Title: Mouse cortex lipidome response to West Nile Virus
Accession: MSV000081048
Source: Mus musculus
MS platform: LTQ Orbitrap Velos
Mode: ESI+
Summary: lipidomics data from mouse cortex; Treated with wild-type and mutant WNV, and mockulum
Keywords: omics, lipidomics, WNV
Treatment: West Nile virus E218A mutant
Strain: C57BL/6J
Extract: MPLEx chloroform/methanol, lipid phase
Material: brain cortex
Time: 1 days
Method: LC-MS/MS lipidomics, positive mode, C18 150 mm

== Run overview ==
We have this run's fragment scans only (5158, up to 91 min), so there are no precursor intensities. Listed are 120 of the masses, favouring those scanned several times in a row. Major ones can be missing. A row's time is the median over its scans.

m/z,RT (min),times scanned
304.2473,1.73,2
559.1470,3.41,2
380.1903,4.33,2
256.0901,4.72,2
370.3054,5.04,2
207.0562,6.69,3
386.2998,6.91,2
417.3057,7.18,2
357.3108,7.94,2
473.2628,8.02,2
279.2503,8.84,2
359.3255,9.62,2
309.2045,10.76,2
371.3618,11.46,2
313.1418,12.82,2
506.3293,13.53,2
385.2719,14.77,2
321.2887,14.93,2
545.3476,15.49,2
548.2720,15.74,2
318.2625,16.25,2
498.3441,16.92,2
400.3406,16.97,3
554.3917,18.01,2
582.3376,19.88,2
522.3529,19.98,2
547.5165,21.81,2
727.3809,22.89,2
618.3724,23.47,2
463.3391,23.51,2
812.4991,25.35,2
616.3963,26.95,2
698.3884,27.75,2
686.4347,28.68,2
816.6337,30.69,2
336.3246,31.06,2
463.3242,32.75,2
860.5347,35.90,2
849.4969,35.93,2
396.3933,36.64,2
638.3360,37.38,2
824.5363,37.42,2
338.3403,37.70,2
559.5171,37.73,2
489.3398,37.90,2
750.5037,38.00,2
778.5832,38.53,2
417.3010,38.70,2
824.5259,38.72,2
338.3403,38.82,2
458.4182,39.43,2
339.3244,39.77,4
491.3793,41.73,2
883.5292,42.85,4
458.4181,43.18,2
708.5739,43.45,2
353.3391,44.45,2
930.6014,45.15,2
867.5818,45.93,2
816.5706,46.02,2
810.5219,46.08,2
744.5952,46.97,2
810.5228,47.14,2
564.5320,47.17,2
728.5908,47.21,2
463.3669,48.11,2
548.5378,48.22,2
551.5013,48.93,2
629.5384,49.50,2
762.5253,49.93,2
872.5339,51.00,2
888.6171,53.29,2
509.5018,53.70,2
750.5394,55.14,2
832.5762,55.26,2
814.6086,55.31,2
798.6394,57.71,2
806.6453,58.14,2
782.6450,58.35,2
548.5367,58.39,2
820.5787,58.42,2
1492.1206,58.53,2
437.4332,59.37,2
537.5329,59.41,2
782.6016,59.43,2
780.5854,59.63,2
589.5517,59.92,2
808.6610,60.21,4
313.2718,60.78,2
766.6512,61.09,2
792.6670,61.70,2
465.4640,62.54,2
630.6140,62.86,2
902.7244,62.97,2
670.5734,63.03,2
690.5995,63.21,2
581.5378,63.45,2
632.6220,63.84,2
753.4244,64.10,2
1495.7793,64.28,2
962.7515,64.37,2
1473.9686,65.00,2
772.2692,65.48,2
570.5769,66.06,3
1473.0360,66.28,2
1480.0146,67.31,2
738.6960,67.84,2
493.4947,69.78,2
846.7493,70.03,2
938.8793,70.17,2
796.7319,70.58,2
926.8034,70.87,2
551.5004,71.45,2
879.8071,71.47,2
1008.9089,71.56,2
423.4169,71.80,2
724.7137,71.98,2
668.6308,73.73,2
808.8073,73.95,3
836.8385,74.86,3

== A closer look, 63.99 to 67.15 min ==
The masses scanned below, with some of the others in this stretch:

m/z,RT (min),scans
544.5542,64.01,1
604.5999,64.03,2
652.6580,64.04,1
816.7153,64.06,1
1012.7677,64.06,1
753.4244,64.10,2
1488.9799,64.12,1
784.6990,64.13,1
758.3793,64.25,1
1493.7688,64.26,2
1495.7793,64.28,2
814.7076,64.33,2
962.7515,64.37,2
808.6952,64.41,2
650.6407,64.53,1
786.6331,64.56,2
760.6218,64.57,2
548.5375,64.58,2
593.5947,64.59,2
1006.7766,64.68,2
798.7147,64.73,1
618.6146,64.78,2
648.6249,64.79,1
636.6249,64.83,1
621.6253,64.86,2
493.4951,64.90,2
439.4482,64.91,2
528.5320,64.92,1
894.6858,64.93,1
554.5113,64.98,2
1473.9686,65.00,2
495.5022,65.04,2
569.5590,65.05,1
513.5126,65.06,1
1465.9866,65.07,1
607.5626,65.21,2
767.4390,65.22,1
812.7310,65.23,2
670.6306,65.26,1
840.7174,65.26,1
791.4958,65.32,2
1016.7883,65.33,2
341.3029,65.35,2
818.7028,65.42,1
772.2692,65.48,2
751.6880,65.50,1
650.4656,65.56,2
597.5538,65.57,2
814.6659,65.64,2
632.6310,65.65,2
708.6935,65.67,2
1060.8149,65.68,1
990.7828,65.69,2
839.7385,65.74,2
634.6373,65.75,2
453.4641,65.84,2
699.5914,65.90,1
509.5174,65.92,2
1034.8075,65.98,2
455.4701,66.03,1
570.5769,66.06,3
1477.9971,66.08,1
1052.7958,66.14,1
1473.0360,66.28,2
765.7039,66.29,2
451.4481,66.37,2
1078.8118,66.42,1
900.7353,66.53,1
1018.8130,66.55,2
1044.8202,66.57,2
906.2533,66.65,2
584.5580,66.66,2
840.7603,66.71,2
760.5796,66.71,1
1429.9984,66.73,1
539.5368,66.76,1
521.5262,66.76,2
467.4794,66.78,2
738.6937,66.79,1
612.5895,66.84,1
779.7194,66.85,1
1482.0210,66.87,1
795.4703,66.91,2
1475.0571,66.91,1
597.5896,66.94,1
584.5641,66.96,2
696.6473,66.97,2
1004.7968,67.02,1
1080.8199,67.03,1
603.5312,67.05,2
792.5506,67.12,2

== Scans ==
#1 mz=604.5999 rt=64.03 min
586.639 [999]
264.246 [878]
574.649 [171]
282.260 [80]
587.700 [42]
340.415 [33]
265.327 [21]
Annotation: Ion formula C40H78NO2+; adduct and structure open. A better scan would help confirm this. Much of the strong signal is not assigned to this ion.

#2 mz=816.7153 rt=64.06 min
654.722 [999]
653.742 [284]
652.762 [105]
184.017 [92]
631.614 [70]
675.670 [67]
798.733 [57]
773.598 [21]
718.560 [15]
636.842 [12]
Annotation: Best ion formula, uncertain: C48H96NO8+. The selected precursor is its M+2 isotope peak.

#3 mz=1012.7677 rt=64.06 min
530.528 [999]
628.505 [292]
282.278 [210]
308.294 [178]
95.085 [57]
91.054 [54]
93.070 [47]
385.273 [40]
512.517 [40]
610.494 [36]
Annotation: By mass alone: 95.085 C7H11+, 91.054 C7H7+.

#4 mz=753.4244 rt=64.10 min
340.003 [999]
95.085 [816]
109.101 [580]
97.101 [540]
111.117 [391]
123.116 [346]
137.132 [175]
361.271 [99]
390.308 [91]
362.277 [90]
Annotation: By mass alone: 137.132 C10H17+, 123.116 C9H15+, 111.117 C8H15+, 109.101 C8H13+, 97.101 C7H13+, 95.085 C7H11+.

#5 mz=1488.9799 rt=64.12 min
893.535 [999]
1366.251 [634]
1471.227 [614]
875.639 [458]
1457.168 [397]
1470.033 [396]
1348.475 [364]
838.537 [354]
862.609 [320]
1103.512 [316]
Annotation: Best ion formula, uncertain: C83H144NO17P2+. Much of the strong signal is not assigned to this ion.

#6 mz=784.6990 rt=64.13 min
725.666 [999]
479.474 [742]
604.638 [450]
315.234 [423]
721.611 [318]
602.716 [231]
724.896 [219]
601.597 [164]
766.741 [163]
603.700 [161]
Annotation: Best ion formula, uncertain: C47H94NO7+.

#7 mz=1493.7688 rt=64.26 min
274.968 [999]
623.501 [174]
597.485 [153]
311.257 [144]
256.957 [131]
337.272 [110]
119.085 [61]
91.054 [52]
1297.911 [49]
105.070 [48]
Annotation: By mass alone: 119.085 C9H11+, 91.054 C7H7+.

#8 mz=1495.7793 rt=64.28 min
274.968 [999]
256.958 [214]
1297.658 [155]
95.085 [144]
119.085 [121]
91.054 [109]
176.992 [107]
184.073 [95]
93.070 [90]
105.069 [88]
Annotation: By mass alone: 119.085 C9H11+, 105.069 C8H9+, 95.085 C7H11+, 93.070 C7H9+, 91.054 C7H7+.

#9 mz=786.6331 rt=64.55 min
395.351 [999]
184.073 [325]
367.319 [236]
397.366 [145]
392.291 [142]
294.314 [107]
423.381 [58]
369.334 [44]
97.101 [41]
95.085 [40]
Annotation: A weak lead: PE O-40:2, C45H88NO7P, [M+H]+. Estimated probability 0.54.
Peaks:
  423.381 C27H51O3+
  397.366 C25H49O3+
  395.351 C25H47O3+
  392.291 C20H43NO4P+
  369.334 C23H45O3+
  367.319 C23H43O3+
  294.314 C20H40N+
  184.073 C5H15NO4P+
  97.101 C7H13+
  95.085 C7H11+

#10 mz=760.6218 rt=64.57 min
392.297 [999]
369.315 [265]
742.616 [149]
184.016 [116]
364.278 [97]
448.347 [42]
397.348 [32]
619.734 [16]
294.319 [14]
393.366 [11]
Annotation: Ion formula C43H87NO7P+; adduct and structure open. A better scan would help confirm this.

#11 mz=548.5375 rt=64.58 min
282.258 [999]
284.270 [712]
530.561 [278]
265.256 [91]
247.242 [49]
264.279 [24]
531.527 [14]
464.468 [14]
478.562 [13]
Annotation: Ion formula C36H70NO2+; adduct and structure open. A better scan would help confirm this. Much of the strong signal is not assigned to this ion.

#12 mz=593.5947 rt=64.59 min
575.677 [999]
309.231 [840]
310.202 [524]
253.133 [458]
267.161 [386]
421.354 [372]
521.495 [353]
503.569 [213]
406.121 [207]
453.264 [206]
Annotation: Ion formula C38H77N2O2+; adduct and structure open. A better scan would help confirm this.

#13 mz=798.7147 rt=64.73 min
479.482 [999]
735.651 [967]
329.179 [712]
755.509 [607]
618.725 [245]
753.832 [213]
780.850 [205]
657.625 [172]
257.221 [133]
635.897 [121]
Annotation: Best ion formula, uncertain: C48H96NO7+.

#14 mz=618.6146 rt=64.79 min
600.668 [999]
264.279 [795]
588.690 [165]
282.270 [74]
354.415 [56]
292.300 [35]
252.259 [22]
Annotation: Ion formula C41H80NO2+; adduct and structure open. A better scan would help confirm this. Much of the strong signal is not assigned to this ion.

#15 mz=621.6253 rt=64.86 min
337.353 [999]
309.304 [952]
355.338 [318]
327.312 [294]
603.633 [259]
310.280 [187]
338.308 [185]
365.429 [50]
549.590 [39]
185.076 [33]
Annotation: Ion formula C40H81N2O2+; adduct and structure open. A better scan would help confirm this. Much of the strong signal is not assigned to this ion.

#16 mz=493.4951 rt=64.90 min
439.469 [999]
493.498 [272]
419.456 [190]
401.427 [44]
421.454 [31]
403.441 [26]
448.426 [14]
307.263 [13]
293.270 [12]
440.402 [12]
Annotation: Best ion formula, uncertain: C33H65O2+. Another ion of the same compound would help confirm this.

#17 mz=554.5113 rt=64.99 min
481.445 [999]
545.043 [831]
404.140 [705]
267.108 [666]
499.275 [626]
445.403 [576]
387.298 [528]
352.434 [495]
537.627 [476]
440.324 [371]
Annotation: Ion formula C34H68NO4+; adduct and structure open. A better scan would help confirm this.

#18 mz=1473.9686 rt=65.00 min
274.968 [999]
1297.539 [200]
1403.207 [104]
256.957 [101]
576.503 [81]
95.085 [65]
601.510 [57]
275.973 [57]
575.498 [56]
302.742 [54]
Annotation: A weak lead: CL 72:7, C81H144O17P2, [M+Na]+. A better scan would help confirm this. Estimated probability 0.54.
Peaks:
  274.968 C3H10NaO9P2+
  256.957 C3H8NaO8P2+
  95.085 C7H11+

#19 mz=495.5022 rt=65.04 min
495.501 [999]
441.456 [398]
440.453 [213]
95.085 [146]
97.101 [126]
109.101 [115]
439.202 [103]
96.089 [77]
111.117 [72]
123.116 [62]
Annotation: By mass alone: 123.116 C9H15+, 111.117 C8H15+, 109.101 C8H13+, 97.101 C7H13+, 95.085 C7H11+.

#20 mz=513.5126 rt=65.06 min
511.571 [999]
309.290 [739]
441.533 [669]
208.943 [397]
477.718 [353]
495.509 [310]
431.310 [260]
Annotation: Likely inorganic or metal-containing ion. Estimated probability 0.65.

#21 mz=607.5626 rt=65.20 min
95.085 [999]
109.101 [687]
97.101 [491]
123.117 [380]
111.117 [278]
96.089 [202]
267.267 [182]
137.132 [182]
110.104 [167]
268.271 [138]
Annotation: Ion formula C39H75O4+; adduct and structure open. Estimated probability 1.00.
Peaks:
  267.267 C18H35O+
  137.132 C10H17+
  123.117 C9H15+
  111.117 C8H15+
  109.101 C8H13+
  97.101 C7H13+
  95.085 C7H11+

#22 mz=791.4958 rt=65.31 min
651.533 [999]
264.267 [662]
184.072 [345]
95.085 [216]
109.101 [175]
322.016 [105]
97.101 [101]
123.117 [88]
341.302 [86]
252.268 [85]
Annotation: By mass alone: 123.117 C9H15+, 109.101 C8H13+, 97.101 C7H13+, 95.085 C7H11+.

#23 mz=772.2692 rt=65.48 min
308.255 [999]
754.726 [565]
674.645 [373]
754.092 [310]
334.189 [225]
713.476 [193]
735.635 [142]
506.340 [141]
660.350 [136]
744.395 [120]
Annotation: Likely siloxane background ion. A better scan would help confirm this. Estimated probability 0.93.

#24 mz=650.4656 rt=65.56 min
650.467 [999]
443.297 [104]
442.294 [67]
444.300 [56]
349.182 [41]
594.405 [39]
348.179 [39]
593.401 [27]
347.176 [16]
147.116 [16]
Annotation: Neutral losses: C4H8 to 594.405. By mass alone: 147.116 C11H15+.

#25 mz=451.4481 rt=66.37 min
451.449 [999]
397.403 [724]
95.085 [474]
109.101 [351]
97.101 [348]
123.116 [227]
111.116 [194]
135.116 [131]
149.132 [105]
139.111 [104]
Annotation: Candidate ion formulas, none certain: C30H59O2+, score 0.87. Assuming C30H59O2+: peaks explained: 397.403 C26H53O2+, 149.132 C11H17+, 139.111 C9H15O+, 135.116 C10H15+, 123.116 C9H15+, 111.116 C8H15+, 109.101 C8H13+, 97.101 C7H13+, 95.085 C7H11+.

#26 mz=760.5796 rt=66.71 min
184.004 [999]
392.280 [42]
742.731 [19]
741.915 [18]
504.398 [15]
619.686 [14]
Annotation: Best ion formula, uncertain: C42H83NO8P+. A better scan would help confirm this.

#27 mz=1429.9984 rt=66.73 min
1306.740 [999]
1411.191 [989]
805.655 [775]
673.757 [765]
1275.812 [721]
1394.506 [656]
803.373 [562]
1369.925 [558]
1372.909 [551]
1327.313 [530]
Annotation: Best ion formula, uncertain: C79H147O17P2+. Another ion of the same compound would help confirm this. Much of the strong signal is not assigned to this ion.

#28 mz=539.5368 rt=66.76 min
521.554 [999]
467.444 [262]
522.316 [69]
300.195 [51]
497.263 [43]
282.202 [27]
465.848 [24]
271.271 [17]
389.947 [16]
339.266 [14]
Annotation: Best ion formula, uncertain: C35H71O3+. Another ion of the same compound would help confirm this. Much of the strong signal is not assigned to this ion.

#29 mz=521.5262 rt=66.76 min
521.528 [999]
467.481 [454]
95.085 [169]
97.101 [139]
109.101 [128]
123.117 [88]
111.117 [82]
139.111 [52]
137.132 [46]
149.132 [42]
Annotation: Likely inorganic or metal-containing ion. A better scan would help confirm this. Estimated probability 0.77.

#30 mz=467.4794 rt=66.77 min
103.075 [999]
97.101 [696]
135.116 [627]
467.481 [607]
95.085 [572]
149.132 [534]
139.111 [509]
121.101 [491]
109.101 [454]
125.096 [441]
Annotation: Likely formula C31H62O2 ([M+H]+, ion C31H63O2+). Estimated probability 0.76.
Peaks:
  467.481 C31H63O2+ precursor
  149.132 C11H17+
  139.111 C9H15O+
  135.116 C10H15+
  125.096 C8H13O+
  121.101 C9H13+
  109.101 C8H13+
  103.075 C5H11O2+
  97.101 C7H13+
  95.085 C7H11+
Ranked candidates for C31H62O2 [M+H]+:
  Methyl triacontanoate, CCCCCCCCCCCCCCCCCCCCCCCCCCCCCC(=O)OC 0.12
  other 0.88

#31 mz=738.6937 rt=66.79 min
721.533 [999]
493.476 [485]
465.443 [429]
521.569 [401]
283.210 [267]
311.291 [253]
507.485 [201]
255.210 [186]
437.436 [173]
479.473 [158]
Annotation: Best ion formula, uncertain: C46H92NO5+. Much of the strong signal is not assigned to this ion.

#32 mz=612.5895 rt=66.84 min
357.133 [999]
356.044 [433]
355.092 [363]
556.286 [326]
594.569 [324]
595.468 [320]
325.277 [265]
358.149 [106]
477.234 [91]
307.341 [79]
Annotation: Best ion formula, uncertain: C38H78NO4+. Much of the strong signal is not assigned to this ion.

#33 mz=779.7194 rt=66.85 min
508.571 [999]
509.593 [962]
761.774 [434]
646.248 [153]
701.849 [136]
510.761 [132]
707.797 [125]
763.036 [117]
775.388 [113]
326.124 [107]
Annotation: Best ion formula, uncertain: C48H95N2O5+. Another ion of the same compound would help confirm this.

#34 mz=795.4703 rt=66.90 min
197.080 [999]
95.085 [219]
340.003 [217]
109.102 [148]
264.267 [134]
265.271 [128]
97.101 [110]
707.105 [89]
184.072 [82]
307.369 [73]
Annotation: By mass alone: 109.102 C8H13+, 97.101 C7H13+, 95.085 C7H11+.

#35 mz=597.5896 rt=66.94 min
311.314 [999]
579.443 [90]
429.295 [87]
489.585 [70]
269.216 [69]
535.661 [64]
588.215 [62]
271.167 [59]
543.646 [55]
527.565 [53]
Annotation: Best ion formula, uncertain: C37H77N2O3+. A better scan would help confirm this. Much of the strong signal is not assigned to this ion.

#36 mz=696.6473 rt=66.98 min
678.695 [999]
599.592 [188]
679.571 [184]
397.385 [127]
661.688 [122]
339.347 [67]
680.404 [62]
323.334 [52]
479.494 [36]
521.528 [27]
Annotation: Best ion formula, uncertain: C43H86NO5+. Much of the strong signal is not assigned to this ion.

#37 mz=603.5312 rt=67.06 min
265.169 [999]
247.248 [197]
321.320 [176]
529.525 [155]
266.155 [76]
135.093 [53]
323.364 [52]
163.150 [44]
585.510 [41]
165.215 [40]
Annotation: Ion formula C39H71O4+; adduct and structure open. A better scan would help confirm this.

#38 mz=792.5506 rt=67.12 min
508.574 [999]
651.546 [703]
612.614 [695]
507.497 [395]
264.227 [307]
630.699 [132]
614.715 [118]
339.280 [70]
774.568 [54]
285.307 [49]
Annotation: Ion formula C45H79NO8P+; adduct and structure open. A better scan would help confirm this.

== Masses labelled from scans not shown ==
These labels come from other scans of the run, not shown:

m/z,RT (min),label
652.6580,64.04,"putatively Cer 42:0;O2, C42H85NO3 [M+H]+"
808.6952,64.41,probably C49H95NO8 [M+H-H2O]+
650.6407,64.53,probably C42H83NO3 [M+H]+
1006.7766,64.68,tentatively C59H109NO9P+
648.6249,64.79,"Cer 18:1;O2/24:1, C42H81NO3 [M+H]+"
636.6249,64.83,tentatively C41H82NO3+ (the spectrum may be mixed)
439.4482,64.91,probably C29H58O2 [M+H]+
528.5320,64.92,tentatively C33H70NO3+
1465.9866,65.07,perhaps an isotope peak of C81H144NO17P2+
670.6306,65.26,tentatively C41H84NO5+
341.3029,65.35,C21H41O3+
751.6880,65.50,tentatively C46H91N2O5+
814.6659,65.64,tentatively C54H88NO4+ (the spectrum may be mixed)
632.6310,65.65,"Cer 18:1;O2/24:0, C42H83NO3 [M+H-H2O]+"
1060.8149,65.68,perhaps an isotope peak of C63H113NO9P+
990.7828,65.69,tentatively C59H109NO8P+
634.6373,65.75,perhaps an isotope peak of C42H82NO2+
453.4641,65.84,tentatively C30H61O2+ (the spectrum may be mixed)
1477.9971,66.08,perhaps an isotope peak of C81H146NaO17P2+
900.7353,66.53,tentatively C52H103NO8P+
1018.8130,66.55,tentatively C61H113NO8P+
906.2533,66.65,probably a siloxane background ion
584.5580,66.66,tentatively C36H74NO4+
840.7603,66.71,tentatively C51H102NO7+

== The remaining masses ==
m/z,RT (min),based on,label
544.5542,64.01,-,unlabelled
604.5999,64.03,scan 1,probably C40H78NO2+ (the spectrum may be mixed)
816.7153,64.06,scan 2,perhaps an isotope peak of C48H96NO8+
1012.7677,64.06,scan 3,unlabelled
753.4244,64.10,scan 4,unlabelled
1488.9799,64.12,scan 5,tentatively C83H144NO17P2+ (the spectrum may be mixed)
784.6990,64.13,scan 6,tentatively C47H94NO7+
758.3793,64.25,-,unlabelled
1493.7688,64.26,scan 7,unlabelled
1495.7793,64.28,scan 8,unlabelled
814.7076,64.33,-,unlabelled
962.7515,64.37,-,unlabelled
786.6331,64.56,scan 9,"tentatively PE O-40:2, C45H88NO7P [M+H]+"
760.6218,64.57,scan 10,probably C43H87NO7P+
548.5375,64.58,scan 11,probably C36H70NO2+ (the spectrum may be mixed)
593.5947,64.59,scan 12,probably C38H77N2O2+
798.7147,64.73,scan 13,tentatively C48H96NO7+
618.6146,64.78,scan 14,probably C41H80NO2+ (the spectrum may be mixed)
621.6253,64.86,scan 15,probably C40H81N2O2+ (the spectrum may be mixed)
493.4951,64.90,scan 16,tentatively C33H65O2+
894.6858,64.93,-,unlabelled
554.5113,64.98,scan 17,probably C34H68NO4+
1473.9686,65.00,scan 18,"tentatively CL 72:7, C81H144O17P2 [M+Na]+"
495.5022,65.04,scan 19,unlabelled
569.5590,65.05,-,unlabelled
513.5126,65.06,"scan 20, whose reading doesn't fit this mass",unlabelled
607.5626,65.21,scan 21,C39H75O4+
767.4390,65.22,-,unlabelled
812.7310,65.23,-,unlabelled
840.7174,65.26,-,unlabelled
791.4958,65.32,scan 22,unlabelled
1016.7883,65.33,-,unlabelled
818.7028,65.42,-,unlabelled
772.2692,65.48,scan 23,probably a siloxane background ion
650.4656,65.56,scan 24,unlabelled
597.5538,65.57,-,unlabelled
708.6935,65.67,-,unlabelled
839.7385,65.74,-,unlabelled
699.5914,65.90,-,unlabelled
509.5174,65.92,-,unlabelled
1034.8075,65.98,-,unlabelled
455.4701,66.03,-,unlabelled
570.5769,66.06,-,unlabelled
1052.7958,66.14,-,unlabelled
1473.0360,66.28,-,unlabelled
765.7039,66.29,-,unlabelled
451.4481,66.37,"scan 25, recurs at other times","unlabelled (perhaps background, or a peak's tail)"
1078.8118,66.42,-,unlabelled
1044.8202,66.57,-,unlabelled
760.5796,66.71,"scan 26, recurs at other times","tentatively C42H83NO8P+ (perhaps background, or a peak's tail)"
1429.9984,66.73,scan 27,tentatively C79H147O17P2+ (the spectrum may be mixed)
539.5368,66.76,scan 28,tentatively C35H71O3+ (the spectrum may be mixed)
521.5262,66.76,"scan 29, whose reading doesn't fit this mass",unlabelled
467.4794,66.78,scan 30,probably C31H62O2 [M+H]+
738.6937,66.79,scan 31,tentatively C46H92NO5+ (the spectrum may be mixed)
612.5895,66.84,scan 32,tentatively C38H78NO4+ (the spectrum may be mixed)
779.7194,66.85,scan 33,tentatively C48H95N2O5+
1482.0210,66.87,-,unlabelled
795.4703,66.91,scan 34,unlabelled
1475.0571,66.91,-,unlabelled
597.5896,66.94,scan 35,tentatively C37H77N2O3+ (the spectrum may be mixed)
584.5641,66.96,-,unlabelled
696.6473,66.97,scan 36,tentatively C43H86NO5+ (the spectrum may be mixed)
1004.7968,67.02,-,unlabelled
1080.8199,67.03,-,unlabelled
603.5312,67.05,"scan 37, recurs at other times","probably C39H71O4+ (perhaps background, or a peak's tail)"
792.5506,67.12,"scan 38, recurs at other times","probably C45H79NO8P+ (perhaps background, or a peak's tail)"